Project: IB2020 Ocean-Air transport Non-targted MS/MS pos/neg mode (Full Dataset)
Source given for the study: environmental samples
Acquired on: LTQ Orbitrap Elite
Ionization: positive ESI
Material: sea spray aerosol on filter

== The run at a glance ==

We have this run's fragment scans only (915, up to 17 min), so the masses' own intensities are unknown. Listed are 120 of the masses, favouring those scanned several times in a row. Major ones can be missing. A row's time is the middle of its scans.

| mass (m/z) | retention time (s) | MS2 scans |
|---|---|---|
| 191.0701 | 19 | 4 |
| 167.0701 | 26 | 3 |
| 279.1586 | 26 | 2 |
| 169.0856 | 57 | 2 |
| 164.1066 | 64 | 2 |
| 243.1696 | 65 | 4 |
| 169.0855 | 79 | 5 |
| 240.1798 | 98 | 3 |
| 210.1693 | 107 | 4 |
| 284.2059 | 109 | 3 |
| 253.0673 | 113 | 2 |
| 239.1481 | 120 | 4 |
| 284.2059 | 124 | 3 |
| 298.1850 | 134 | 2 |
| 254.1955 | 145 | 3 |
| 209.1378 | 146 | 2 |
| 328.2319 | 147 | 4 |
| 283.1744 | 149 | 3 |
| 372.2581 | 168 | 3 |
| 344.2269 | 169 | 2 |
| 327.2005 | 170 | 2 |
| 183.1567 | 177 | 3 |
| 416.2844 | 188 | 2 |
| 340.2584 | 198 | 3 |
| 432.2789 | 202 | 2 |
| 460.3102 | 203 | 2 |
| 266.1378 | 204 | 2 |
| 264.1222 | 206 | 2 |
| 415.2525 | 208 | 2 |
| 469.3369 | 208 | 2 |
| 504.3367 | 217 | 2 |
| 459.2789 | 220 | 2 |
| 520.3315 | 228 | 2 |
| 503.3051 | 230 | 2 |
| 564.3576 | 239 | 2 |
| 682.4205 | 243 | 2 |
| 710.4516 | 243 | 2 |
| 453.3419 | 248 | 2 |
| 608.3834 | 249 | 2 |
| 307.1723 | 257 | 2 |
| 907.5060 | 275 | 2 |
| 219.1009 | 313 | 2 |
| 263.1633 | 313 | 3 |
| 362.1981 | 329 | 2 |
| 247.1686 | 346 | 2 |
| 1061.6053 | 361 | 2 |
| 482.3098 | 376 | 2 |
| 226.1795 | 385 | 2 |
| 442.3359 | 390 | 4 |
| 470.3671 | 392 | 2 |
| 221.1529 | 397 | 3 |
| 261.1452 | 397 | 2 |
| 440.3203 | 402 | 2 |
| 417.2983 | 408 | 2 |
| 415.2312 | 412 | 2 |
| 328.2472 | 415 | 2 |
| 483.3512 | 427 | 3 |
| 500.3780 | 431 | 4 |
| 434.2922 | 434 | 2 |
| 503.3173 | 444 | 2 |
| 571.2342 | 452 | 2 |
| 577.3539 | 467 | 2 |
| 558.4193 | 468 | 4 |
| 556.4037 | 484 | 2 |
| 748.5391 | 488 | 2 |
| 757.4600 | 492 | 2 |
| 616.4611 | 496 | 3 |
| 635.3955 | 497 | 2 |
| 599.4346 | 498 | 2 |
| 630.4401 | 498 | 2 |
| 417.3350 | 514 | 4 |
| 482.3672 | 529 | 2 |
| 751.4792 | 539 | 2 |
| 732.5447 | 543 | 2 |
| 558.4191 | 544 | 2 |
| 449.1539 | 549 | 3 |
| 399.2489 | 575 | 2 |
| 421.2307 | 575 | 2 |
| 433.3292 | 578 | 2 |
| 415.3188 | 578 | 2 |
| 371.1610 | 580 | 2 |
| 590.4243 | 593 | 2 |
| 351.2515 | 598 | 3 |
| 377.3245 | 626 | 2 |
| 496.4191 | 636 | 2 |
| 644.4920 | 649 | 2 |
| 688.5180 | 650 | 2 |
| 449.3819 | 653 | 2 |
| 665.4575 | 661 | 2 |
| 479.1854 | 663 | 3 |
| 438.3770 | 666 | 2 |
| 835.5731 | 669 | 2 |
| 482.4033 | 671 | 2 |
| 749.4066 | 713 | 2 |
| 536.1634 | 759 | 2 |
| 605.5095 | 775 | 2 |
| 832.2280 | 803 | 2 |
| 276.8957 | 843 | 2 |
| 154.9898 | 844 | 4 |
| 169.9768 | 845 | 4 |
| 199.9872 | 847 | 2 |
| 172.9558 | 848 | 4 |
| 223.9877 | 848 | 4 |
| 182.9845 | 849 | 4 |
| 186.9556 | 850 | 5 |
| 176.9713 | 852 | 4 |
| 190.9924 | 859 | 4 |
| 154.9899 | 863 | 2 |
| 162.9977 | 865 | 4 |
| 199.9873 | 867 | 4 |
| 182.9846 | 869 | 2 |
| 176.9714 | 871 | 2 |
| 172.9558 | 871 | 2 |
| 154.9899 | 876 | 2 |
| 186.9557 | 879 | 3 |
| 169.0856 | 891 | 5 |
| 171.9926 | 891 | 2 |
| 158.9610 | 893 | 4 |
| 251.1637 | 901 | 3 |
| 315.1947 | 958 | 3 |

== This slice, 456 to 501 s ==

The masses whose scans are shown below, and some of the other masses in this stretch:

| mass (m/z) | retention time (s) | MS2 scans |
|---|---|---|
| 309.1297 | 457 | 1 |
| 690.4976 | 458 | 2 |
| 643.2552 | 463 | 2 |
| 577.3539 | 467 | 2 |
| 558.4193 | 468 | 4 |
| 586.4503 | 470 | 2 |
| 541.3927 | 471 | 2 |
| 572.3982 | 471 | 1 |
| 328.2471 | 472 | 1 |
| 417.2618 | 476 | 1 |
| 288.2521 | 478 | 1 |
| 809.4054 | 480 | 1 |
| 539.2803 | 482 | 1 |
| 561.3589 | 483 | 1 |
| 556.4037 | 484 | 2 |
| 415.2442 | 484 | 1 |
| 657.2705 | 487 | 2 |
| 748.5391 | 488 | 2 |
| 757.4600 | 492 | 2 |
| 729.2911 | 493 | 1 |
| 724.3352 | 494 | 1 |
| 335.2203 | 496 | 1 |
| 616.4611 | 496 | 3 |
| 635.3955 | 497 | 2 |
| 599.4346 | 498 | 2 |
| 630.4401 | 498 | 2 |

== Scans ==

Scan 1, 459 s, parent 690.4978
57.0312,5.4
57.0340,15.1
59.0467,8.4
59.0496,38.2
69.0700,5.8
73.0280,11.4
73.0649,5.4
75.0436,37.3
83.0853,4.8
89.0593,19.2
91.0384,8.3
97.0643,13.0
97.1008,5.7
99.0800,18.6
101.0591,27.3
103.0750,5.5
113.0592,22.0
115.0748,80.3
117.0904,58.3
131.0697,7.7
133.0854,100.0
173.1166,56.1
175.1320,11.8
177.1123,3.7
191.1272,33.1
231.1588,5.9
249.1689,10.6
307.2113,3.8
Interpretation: C33H72NO13+; most likely C33H68O13 as [M+NH4]+. No structure assigned. Estimated probability 0.82.
Peak formulas, by exact mass: 249.1689 C12H25O5+ | 231.1588 C12H23O4+ | 191.1272 C9H19O4+ | 175.1320 C9H19O3+ | 173.1166 C9H17O3+ | 133.0854 C6H13O3+ | 131.0697 C6H11O3+ | 117.0904 C6H13O2+ | 115.0748 C6H11O2+ | 113.0592 C6H9O2+ | 103.0750 C5H11O2+ | 101.0591 C5H9O2+ | 99.0800 C6H11O+ | 97.1008 C7H13+ | 97.0643 C6H9O+ | 91.0384 C3H7O3+ | 89.0593 C4H9O2+ | 83.0853 C6H11+ | 75.0436 C3H7O2+ | 73.0649 C4H9O+ | 73.0280 C3H5O2+ | 69.0700 C5H9+ | 59.0496 C3H7O+ | 57.0340 C3H5O+

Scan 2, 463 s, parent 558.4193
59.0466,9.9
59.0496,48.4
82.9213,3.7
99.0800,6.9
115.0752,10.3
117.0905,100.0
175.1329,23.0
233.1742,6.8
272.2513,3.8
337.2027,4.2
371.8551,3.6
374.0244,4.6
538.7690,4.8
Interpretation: [M+NH4]+ of C27H56O10; best candidate, uncertain: PPG (9), CC(O)COC(C)COC(C)COC(C)COC(C)COC(C)COC(C)COC(C)COC(C)CO. Estimated probability 0.70. Class: Organooxygen compounds.
Ranked candidates for C27H56O10 [M+NH4]+: PPG (9), CC(O)COC(C)COC(C)COC(C)COC(C)COC(C)COC(C)COC(C)COC(C)CO (0.70) | something else (0.30)
Peak formulas, by exact mass: 233.1742 C12H25O4+ | 175.1329 C9H19O3+ | 117.0905 C6H13O2+ | 115.0752 C6H11O2+ | 99.0800 C6H11O+ | 59.0496 C3H7O+

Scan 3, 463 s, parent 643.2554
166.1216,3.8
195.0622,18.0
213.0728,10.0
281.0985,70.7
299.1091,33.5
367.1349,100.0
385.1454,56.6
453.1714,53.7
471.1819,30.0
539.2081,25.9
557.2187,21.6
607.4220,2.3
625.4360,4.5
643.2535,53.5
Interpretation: [M+Na]+ of C28H44O15, probably CC(O)CC(=O)OC(C)CC(=O)OC(C)CC(=O)OC(C)CC(=O)OC(C)CC(=O)OC(C)CC(=O)OC(C)CC(=O)O. Estimated probability 0.79. Class: Carboxylic acids and derivatives.
Ranked candidates for C28H44O15 [M+Na]+: CC(O)CC(=O)OC(C)CC(=O)OC(C)CC(=O)OC(C)CC(=O)OC(C)CC(=O)OC(C)CC(=O)OC(C)CC(=O)O (0.79) | something else (0.21)
Peak formulas, by exact mass: 643.2535 C28H44NaO15+ (precursor) | 471.1819 C20H32NaO11+ | 453.1714 C20H30NaO10+ | 385.1454 C16H26NaO9+ | 367.1349 C16H24NaO8+ | 299.1091 C12H20NaO7+ | 281.0985 C12H18NaO6+ | 213.0728 C8H14NaO5+ | 195.0622 C8H12NaO4+

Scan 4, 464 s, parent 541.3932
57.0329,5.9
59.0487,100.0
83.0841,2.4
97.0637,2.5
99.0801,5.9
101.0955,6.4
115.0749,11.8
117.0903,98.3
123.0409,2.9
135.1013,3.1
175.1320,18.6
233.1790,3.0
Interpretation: Comes out with scan 2, and the two masses fit one molecule, C27H56O10, as [M+NH4]+ there and [M+H]+ here. [M+H]+, C27H56O10, CC(O)COC(C)COC(C)COC(C)COC(C)COC(C)COC(C)COC(C)COC(C)CO, PPG (9) [level 2]. Class: Organic oxygen compounds > Organooxygen compounds.
Peak formulas, by exact mass: 175.1320 C9H19O3+ | 117.0903 C6H13O2+ | 115.0749 C6H11O2+ | 101.0955 C6H13O+ | 99.0801 C6H11O+ | 59.0487 C3H7O+ | 57.0329 C3H5O+

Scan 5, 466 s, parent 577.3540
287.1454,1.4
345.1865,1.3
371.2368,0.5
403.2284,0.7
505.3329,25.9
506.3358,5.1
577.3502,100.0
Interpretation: C27H54NaO11+; most likely C27H54O11 as [M+Na]+. No structure assigned. Estimated probability 0.87.
Ranked candidates for C27H54O11 [M+Na]+: CC(O)COC(C)COC(C)COC(C)COC(C)COC(C)COC(C)COC(C)COCCC(=O)O (0.29) | CCCCCCCCOCCOCCOCCOCCOCCOCCOCCOCCOCCC(=O)O (0.27) | something else (0.44)
Peak formulas, by exact mass: 577.3502 C27H54NaO11+ (precursor) | 345.1865 C15H30NaO7+ | 287.1454 C12H24NaO6+

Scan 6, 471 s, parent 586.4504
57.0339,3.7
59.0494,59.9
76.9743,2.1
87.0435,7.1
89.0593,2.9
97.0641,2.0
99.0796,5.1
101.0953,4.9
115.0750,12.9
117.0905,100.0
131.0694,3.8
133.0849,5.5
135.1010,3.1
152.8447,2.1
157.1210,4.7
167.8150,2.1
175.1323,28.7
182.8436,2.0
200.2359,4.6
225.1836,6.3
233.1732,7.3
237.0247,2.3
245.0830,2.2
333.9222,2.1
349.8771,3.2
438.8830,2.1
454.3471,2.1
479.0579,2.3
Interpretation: C29H64NO10+; most likely C29H60O10 as [M+NH4]+. No structure assigned. Estimated probability 0.87. Class: Organooxygen compounds.
Ranked candidates for C29H60O10 [M+NH4]+: CCOC(C)COC(C)COC(C)COC(C)COC(C)COC(C)COC(C)COC(C)COC(C)CO (0.45) | CCOCC(C)OCC(C)OCC(C)OCC(C)OCC(C)OCC(C)OCC(C)OCC(C)OCC(C)O (0.24) | something else (0.31)
Peak formulas, by exact mass: 233.1732 C12H25O4+ | 225.1836 C14H25O2+ | 200.2359 C13H30N+ | 175.1323 C9H19O3+ | 157.1210 C9H17O2+ | 133.0849 C6H13O3+ | 117.0905 C6H13O2+ | 115.0750 C6H11O2+ | 101.0953 C6H13O+ | 99.0796 C6H11O+ | 87.0435 C4H7O2+ | 59.0494 C3H7O+

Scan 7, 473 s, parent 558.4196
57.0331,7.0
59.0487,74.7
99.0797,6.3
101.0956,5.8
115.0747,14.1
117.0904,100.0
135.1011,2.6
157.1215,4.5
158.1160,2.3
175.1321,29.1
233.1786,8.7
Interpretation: Elutes with scan 4, and together they fit one molecule, C27H56O10, as [M+H]+ there and [M+NH4]+ here. [M+NH4]+ of C27H56O10: PPG (9), CC(O)COC(C)COC(C)COC(C)COC(C)COC(C)COC(C)COC(C)COC(C)CO. Estimated probability 0.95. Class: Organooxygen compounds.
Ranked candidates for C27H56O10 [M+NH4]+: PPG (9), CC(O)COC(C)COC(C)COC(C)COC(C)COC(C)COC(C)COC(C)COC(C)CO (0.95) | something else (0.05)
Peak formulas, by exact mass: 175.1321 C9H19O3+ | 157.1215 C9H17O2+ | 117.0904 C6H13O2+ | 115.0747 C6H11O2+ | 101.0956 C6H13O+ | 99.0797 C6H11O+ | 59.0487 C3H7O+ | 57.0331 C3H5O+

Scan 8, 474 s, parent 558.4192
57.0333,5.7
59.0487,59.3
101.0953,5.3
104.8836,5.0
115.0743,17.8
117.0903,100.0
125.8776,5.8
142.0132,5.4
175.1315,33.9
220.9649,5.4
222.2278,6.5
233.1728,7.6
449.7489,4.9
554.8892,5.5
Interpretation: Elutes with scan 4, and the two masses fit one molecule, C27H56O10, as [M+H]+ there and [M+NH4]+ here. [M+NH4]+ of C27H56O10: PPG (9), CC(O)COC(C)COC(C)COC(C)COC(C)COC(C)COC(C)COC(C)COC(C)CO. Estimated probability 0.93. Class: Organooxygen compounds.
Ranked candidates for C27H56O10 [M+NH4]+: PPG (9), CC(O)COC(C)COC(C)COC(C)COC(C)COC(C)COC(C)COC(C)COC(C)CO (0.93) | something else (0.07)
Peak formulas, by exact mass: 233.1728 C12H25O4+ | 175.1315 C9H19O3+ | 117.0903 C6H13O2+ | 115.0743 C6H11O2+ | 101.0953 C6H13O+ | 59.0487 C3H7O+ | 57.0333 C3H5O+

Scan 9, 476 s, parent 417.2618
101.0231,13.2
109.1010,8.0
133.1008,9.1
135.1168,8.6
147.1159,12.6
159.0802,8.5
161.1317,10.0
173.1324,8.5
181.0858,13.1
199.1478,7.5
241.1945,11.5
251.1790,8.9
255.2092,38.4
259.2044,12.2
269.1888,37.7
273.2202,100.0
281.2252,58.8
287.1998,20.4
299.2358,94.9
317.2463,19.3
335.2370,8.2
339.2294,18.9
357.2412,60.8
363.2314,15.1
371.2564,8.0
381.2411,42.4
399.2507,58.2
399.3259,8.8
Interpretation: Ion formula C25H37O5+; adduct and structure open. Estimated probability 1.00.
Peak formulas, by exact mass: 399.2507 C25H35O4+ (H2O lost) | 381.2411 C25H33O3+ (2 H2O lost) | 371.2564 C24H35O3+ (CH2O2 lost) | 363.2314 C25H31O2+ (3 H2O lost) | 357.2412 C23H33O3+ (C2H4O2 lost) | 339.2294 C23H31O2+ (C2H6O3 lost) | 335.2370 C24H31O+ | 317.2463 C21H33O2+ | 299.2358 C21H31O+ | 287.1998 C19H27O2+ | 281.2252 C21H29+ | 273.2202 C19H29O+ | 269.1888 C19H25O+ | 259.2044 C18H27O+ | 255.2092 C19H27+ | 251.1790 C19H23+ | 241.1945 C18H25+ | 199.1478 C15H19+ | 181.0858 C10H13O3+ | 173.1324 C13H17+ | 161.1317 C12H17+ | 159.0802 C11H11O+ | 147.1159 C11H15+ | 135.1168 C10H15+ | 133.1008 C10H13+ | 109.1010 C8H13+ | 101.0231 C4H5O3+

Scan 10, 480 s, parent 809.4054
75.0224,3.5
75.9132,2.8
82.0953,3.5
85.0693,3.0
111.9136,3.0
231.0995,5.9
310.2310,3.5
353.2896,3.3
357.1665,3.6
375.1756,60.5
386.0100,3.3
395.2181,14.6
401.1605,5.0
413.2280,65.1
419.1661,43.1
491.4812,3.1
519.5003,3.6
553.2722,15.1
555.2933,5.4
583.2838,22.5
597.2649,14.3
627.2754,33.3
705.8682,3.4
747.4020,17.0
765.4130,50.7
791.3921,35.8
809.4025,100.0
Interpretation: Tentative composition C43H62NaO13+. Estimated probability 0.51.
Peak formulas, by exact mass: 809.4025 C43H62NaO13+ (precursor) | 791.3921 C43H60NaO12+ (H2O lost) | 765.4130 C42H62NaO11+ (CO2 lost) | 747.4020 C42H60NaO10+ (CH2O3 lost) | 583.2838 C31H44NaO9+ | 555.2933 C32H43O8+ | 419.1661 C20H28NaO8+ | 413.2280 C23H34NaO5+ | 395.2181 C23H32NaO4+ | 375.1756 C19H28NaO6+ | 357.1665 C19H26NaO5+

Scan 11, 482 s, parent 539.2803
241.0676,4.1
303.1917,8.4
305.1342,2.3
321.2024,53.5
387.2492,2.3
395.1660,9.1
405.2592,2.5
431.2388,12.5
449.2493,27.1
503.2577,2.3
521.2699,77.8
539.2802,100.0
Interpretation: C26H44NaO10+; most likely C26H44O10 as [M+Na]+. No structure assigned. Estimated probability 0.99.
Peak formulas, by exact mass: 539.2802 C26H44NaO10+ (precursor) | 521.2699 C26H42NaO9+ (H2O lost) | 449.2493 C23H38NaO7+ (C3H6O3 lost) | 431.2388 C23H36NaO6+ | 395.1660 C18H28NaO8+ | 321.2024 C17H30NaO4+ | 303.1917 C17H28NaO3+ | 241.0676 C9H14NaO6+

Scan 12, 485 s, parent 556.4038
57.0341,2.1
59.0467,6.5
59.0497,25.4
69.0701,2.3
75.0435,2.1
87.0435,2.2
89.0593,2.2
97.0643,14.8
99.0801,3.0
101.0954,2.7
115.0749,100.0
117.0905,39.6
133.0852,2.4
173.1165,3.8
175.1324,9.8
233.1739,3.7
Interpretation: C27H58NO10+; most likely C27H54O10 as [M+NH4]+. No structure assigned. Estimated probability 0.95.
Peak formulas, by exact mass: 175.1324 C9H19O3+ | 117.0905 C6H13O2+ | 115.0749 C6H11O2+ | 97.0643 C6H9O+ | 59.0497 C3H7O+

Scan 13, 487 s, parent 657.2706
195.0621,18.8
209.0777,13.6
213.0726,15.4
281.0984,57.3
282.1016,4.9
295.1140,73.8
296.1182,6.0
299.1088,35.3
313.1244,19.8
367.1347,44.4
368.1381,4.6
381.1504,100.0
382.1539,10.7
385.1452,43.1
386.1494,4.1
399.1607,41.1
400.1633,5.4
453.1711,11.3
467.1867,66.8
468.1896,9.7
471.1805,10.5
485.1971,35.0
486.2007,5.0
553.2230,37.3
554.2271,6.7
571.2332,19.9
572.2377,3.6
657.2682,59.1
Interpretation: C29H46NaO15+; most likely C29H46O15 as [M+Na]+. No structure assigned. Estimated probability 0.96. Class: Carboxylic acids and derivatives.
Ranked candidates for C29H46O15 [M+Na]+: COC(=O)CC(C)OC(=O)CC(C)OC(=O)CC(C)OC(=O)CC(C)OC(=O)CC(C)OC(=O)CC(C)OC(=O)CC(C)O (in silico) (0.18) | something else (0.82)
Peak formulas, by exact mass: 657.2682 C29H46NaO15+ (precursor) | 571.2332 C25H40NaO13+ (C4H6O2 lost) | 553.2230 C25H38NaO12+ | 485.1971 C21H34NaO11+ | 471.1805 C20H32NaO11+ | 467.1867 C21H32NaO10+ | 453.1711 C20H30NaO10+ | 399.1607 C17H28NaO9+ | 385.1452 C16H26NaO9+ | 381.1504 C17H26NaO8+ | 367.1347 C16H24NaO8+ | 313.1244 C13H22NaO7+ | 299.1088 C12H20NaO7+ | 295.1140 C13H20NaO6+ | 281.0984 C12H18NaO6+ | 213.0726 C8H14NaO5+ | 209.0777 C9H14NaO4+ | 195.0621 C8H12NaO4+

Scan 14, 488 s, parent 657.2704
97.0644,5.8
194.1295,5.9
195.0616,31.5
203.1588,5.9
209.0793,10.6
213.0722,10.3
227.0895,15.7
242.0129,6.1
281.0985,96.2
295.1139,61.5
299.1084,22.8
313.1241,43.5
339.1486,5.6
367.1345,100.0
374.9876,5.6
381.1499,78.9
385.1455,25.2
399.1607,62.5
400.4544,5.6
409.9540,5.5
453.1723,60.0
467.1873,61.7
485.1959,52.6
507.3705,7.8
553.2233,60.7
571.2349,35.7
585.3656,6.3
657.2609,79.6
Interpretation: Low-mass fragments fit 97.0644 C6H9O+. Formula candidates: C29H46NaO15+ 0.21.

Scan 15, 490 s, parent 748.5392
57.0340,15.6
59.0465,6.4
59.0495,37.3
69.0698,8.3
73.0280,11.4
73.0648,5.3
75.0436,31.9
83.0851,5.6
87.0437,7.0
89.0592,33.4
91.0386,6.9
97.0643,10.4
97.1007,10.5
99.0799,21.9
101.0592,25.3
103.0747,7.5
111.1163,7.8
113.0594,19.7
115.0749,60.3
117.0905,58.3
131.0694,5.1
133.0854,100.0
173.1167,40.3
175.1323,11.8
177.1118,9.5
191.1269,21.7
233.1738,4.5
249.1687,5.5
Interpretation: C36H78NO14+; most likely C36H74O14 as [M+NH4]+. No structure assigned. Estimated probability 0.81.
Ranked candidates for C36H74O14 [M+NH4]+: CC(O)COC(C)COC(C)COC(C)COC(C)COC(C)COC(C)COC(C)COC(C)COC(C)COC(C)COCC(O)CO (in silico) (0.04) | OCCCOCCCOCCCOCCCOCC(COCCCOCCCOCCCOCCCO)OCCCOCCCOCCCO (0.03) | CC(O)COC(C)COC(C)COC(C)COC(C)COC(C)COC(C)COC(C)COC(C)COC(C)COC(C)COC(CO)CO (in silico) (0.03) | something else (0.90)
Peak formulas, by exact mass: 249.1687 C12H25O5+ | 233.1738 C12H25O4+ | 191.1269 C9H19O4+ | 177.1118 C8H17O4+ | 175.1323 C9H19O3+ | 173.1167 C9H17O3+ | 133.0854 C6H13O3+ | 131.0694 C6H11O3+ | 117.0905 C6H13O2+ | 115.0749 C6H11O2+ | 113.0594 C6H9O2+ | 111.1163 C8H15+ | 103.0747 C5H11O2+ | 101.0592 C5H9O2+ | 99.0799 C6H11O+ | 97.1007 C7H13+ | 97.0643 C6H9O+ | 91.0386 C3H7O3+ | 89.0592 C4H9O2+ | 87.0437 C4H7O2+ | 83.0851 C6H11+ | 75.0436 C3H7O2+ | 73.0648 C4H9O+ | 73.0280 C3H5O2+ | 69.0698 C5H9+ | 59.0495 C3H7O+ | 57.0340 C3H5O+

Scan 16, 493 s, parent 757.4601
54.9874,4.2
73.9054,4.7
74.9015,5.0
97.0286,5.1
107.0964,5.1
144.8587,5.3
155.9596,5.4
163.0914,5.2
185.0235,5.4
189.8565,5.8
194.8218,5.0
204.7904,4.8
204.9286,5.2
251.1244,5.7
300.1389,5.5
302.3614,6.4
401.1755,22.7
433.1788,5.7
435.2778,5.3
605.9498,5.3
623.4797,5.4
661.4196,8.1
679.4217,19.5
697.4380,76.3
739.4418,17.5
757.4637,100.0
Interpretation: Tentative composition C42H65N2O10+. This scan alone may not settle the call. Estimated probability 0.85.
Peak formulas, by exact mass: 757.4637 C42H65N2O10+ (precursor) | 697.4380 C40H61N2O8+ (C2H4O2 lost) | 661.4196 C40H57N2O6+ | 433.1788 C18H29N2O10+ | 401.1755 C29H23NO+• | 97.0286 C5H5O2+

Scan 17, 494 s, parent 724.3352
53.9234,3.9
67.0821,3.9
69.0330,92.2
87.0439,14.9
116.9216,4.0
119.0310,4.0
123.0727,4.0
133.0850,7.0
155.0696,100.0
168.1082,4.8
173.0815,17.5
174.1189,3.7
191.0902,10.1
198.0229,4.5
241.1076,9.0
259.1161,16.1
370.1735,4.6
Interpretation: C32H54NO17+; most likely C32H50O17 as [M+NH4]+. No structure assigned. Estimated probability 0.94. Class: Carboxylic acids and derivatives.
Ranked candidates for C32H50O17 [M+NH4]+: CC(O)CC(=O)OC(C)CC(=O)OC(C)CC(=O)OC(C)CC(=O)OC(C)CC(=O)OC(C)CC(=O)OC(C)CC(=O)OC(C)CC(=O)O (in silico) (0.23) | something else (0.77)
Peak formulas, by exact mass: 259.1161 C12H19O6+ | 198.0229 C4H8NO8+ | 191.0902 C8H15O5+ | 155.0696 C8H11O3+ | 133.0850 C6H13O3+ | 87.0439 C4H7O2+ | 69.0330 C4H5O+

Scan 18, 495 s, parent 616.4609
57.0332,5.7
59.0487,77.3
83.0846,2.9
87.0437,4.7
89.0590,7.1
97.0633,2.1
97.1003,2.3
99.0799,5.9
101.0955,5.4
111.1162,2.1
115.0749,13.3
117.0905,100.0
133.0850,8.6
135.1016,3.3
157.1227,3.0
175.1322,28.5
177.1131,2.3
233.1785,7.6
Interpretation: [M+NH4]+ of C30H62O11, probably PPG (10), CC(O)COC(C)COC(C)COC(C)COC(C)COC(C)COC(C)COC(C)COC(C)COC(C)CO. Estimated probability 0.79. Class: Organooxygen compounds.
Ranked candidates for C30H62O11 [M+NH4]+: PPG (10), CC(O)COC(C)COC(C)COC(C)COC(C)COC(C)COC(C)COC(C)COC(C)COC(C)CO (0.79) | CC(O)COC(C)COC(C)COC(C)COC(C)COCC(C)OCC(C)OCC(C)OCC(C)OCC(C)O (0.06) | something else (0.15)
Peak formulas, by exact mass: 175.1322 C9H19O3+ | 133.0850 C6H13O3+ | 117.0905 C6H13O2+ | 115.0749 C6H11O2+ | 101.0955 C6H13O+ | 99.0799 C6H11O+ | 89.0590 C4H9O2+ from *COC(C)CO | 87.0437 C4H7O2+ | 59.0487 C3H7O+ | 57.0332 C3H5O+

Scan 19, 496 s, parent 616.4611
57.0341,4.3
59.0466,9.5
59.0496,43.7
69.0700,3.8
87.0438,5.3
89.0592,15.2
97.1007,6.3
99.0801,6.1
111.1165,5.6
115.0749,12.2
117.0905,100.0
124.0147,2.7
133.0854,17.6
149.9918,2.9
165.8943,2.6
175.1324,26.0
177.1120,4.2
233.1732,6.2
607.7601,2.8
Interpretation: [M+NH4]+ of C30H62O11; best candidate, uncertain: PPG (10), CC(O)COC(C)COC(C)COC(C)COC(C)COC(C)COC(C)COC(C)COC(C)COC(C)CO. Estimated probability 0.64. Class: Organooxygen compounds.
Ranked candidates for C30H62O11 [M+NH4]+: PPG (10), CC(O)COC(C)COC(C)COC(C)COC(C)COC(C)COC(C)COC(C)COC(C)COC(C)CO (0.64) | CC(O)COC(C)COC(C)COC(C)COC(C)COCC(C)OCC(C)OCC(C)OCC(C)OCC(C)O (0.07) | something else (0.29)
Peak formulas, by exact mass: 233.1732 C12H25O4+ | 177.1120 C8H17O4+ | 175.1324 C9H19O3+ | 133.0854 C6H13O3+ | 117.0905 C6H13O2+ | 115.0749 C6H11O2+ | 111.1165 C8H15+ | 99.0801 C6H11O+ | 97.1007 C7H13+ | 89.0592 C4H9O2+ | 87.0438 C4H7O2+ | 59.0496 C3H7O+ | 57.0341 C3H5O+

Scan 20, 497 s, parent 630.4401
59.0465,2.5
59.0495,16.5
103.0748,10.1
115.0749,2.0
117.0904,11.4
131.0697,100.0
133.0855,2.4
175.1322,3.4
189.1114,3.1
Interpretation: C30H64NO12+; most likely C30H60O12 as [M+NH4]+. No structure assigned. Estimated probability 0.95.
Ranked candidates for C30H60O12 [M+NH4]+: CC(O)COC(C)COC(C)COC(C)COC(C)COC(C)COC(C)COC(C)COC(C)COC(C)C(=O)O (in silico) (0.09) | CC(O)COC(C)COC(C)COC(C)COC(C)COC(C)COC(C)COC(C)COC(C)COCCC(=O)O (0.06) | something else (0.85)
Peak formulas, by exact mass: 131.0697 C6H11O3+ | 117.0904 C6H13O2+ | 103.0748 C5H11O2+ | 59.0495 C3H7O+

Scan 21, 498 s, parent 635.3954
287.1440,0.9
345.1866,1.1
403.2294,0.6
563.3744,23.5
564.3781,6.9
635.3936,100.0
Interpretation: Elutes with scan 20, and the two masses fit one molecule, C30H60O12, as [M+NH4]+ there and [M+Na]+ here. So this ion is probably C30H60NaO12+.
Peak formulas, by exact mass: 635.3936 C30H60NaO12+ (precursor) | 345.1866 C15H30NaO7+

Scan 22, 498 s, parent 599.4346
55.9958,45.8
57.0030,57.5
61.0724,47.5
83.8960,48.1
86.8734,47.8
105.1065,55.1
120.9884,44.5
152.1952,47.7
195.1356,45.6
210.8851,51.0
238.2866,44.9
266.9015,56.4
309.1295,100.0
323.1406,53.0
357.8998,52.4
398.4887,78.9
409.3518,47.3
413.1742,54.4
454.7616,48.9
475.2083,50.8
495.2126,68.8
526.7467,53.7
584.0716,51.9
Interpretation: Appears at about the same time as scan 18, and the two masses fit one molecule, C30H62O11, as [M+NH4]+ there and [M+H]+ here. So this ion is probably C30H63O11+.

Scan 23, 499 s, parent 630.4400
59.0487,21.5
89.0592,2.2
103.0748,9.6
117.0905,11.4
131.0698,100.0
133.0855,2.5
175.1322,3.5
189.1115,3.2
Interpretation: C30H64NO12+; most likely C30H60O12 as [M+NH4]+. No structure assigned. Estimated probability 0.95.
Ranked candidates for C30H60O12 [M+NH4]+: CC(O)COC(C)COC(C)COC(C)COC(C)COC(C)COC(C)COC(C)COC(C)COC(C)C(=O)O (in silico) (0.11) | CC(O)COC(C)COC(C)COC(C)COC(C)COC(C)COC(C)COC(C)COC(C)COCCC(=O)O (0.04) | something else (0.85)
Peak formulas, by exact mass: 131.0698 C6H11O3+ | 117.0905 C6H13O2+ | 103.0748 C5H11O2+ | 59.0487 C3H7O+

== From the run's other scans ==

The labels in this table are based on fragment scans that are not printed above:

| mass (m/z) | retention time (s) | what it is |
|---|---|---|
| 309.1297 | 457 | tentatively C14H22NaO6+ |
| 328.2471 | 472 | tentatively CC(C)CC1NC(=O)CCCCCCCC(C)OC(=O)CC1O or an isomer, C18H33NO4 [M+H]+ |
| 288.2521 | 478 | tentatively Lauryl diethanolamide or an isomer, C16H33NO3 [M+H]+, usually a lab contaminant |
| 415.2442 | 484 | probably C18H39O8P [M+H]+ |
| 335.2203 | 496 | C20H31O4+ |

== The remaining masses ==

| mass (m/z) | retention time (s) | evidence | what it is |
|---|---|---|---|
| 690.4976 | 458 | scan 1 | probably C33H68O13 [M+NH4]+ |
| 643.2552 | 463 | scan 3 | likely CC(O)CC(=O)OC(C)CC(=O)OC(C)CC(=O)OC(C)CC(=O)OC(C)CC(=O)OC(C)CC(=O)OC(C)CC(=O)O, C28H44O15 [M+Na]+, usually a lab contaminant |
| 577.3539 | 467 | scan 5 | probably C27H54O11 [M+Na]+ |
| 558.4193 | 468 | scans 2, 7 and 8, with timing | probably [M+NH4]+ of the molecule that gives 541.3927 (putatively PPG (9)), usually a lab contaminant |
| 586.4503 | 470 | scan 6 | probably C29H60O10 [M+NH4]+ |
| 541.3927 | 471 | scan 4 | putatively PPG (9), C27H56O10 [M+H]+, usually a lab contaminant |
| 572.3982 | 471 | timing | probably [M+NH4]+ of the molecule that gives 577.3539 (C27H54O11) |
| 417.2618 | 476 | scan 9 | C25H37O5+ |
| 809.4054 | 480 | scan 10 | tentatively C43H62NaO13+ |
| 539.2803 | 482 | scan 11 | probably C26H44O10 [M+Na]+ |
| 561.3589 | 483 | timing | probably [M+Na]+ of the molecule that gives 556.4037 (C27H54O10) |
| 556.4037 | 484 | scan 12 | probably C27H54O10 [M+NH4]+ |
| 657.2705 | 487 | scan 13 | probably C29H46O15 [M+Na]+ |
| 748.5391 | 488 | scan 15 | probably C36H74O14 [M+NH4]+ |
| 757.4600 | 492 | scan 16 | tentatively C42H65N2O10+ |
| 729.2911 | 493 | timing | probably [M+Na]+ of the molecule that gives 724.3352 (C32H50O17) |
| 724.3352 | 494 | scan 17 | probably C32H50O17 [M+NH4]+ |
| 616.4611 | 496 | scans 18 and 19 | likely PPG (10), C30H62O11 [M+NH4]+, usually a lab contaminant |
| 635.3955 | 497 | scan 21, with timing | probably [M+Na]+ of the molecule that gives 630.4401 (C30H60O12) |
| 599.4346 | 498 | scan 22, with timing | probably [M+H]+ of the molecule that gives 616.4611 (likely PPG (10)), usually a lab contaminant |
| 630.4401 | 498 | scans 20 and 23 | probably C30H60O12 [M+NH4]+ |

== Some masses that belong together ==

- At 467 s, 2 masses probably come from one molecule, C27H54O11: 577.3539 [M+Na]+ and 572.3982 [M+NH4]+.
- At 471 s, 2 masses probably come from one molecule, putatively PPG (9) (C27H56O10), usually a lab contaminant: 541.3927 [M+H]+ and 558.4193 [M+NH4]+.
- At 484 s, 2 masses probably come from one molecule, C27H54O10: 556.4037 [M+NH4]+ and 561.3589 [M+Na]+.
- At 494 s, 2 masses probably come from one molecule, C32H50O17: 724.3352 [M+NH4]+ and 729.2911 [M+Na]+.
- At 496 s, 2 masses probably come from one molecule, likely PPG (10) (C30H62O11), usually a lab contaminant: 616.4611 [M+NH4]+ and 599.4346 [M+H]+.
- At 498 s, 2 masses probably come from one molecule, C30H60O12: 630.4401 [M+NH4]+ and 635.3955 [M+Na]+.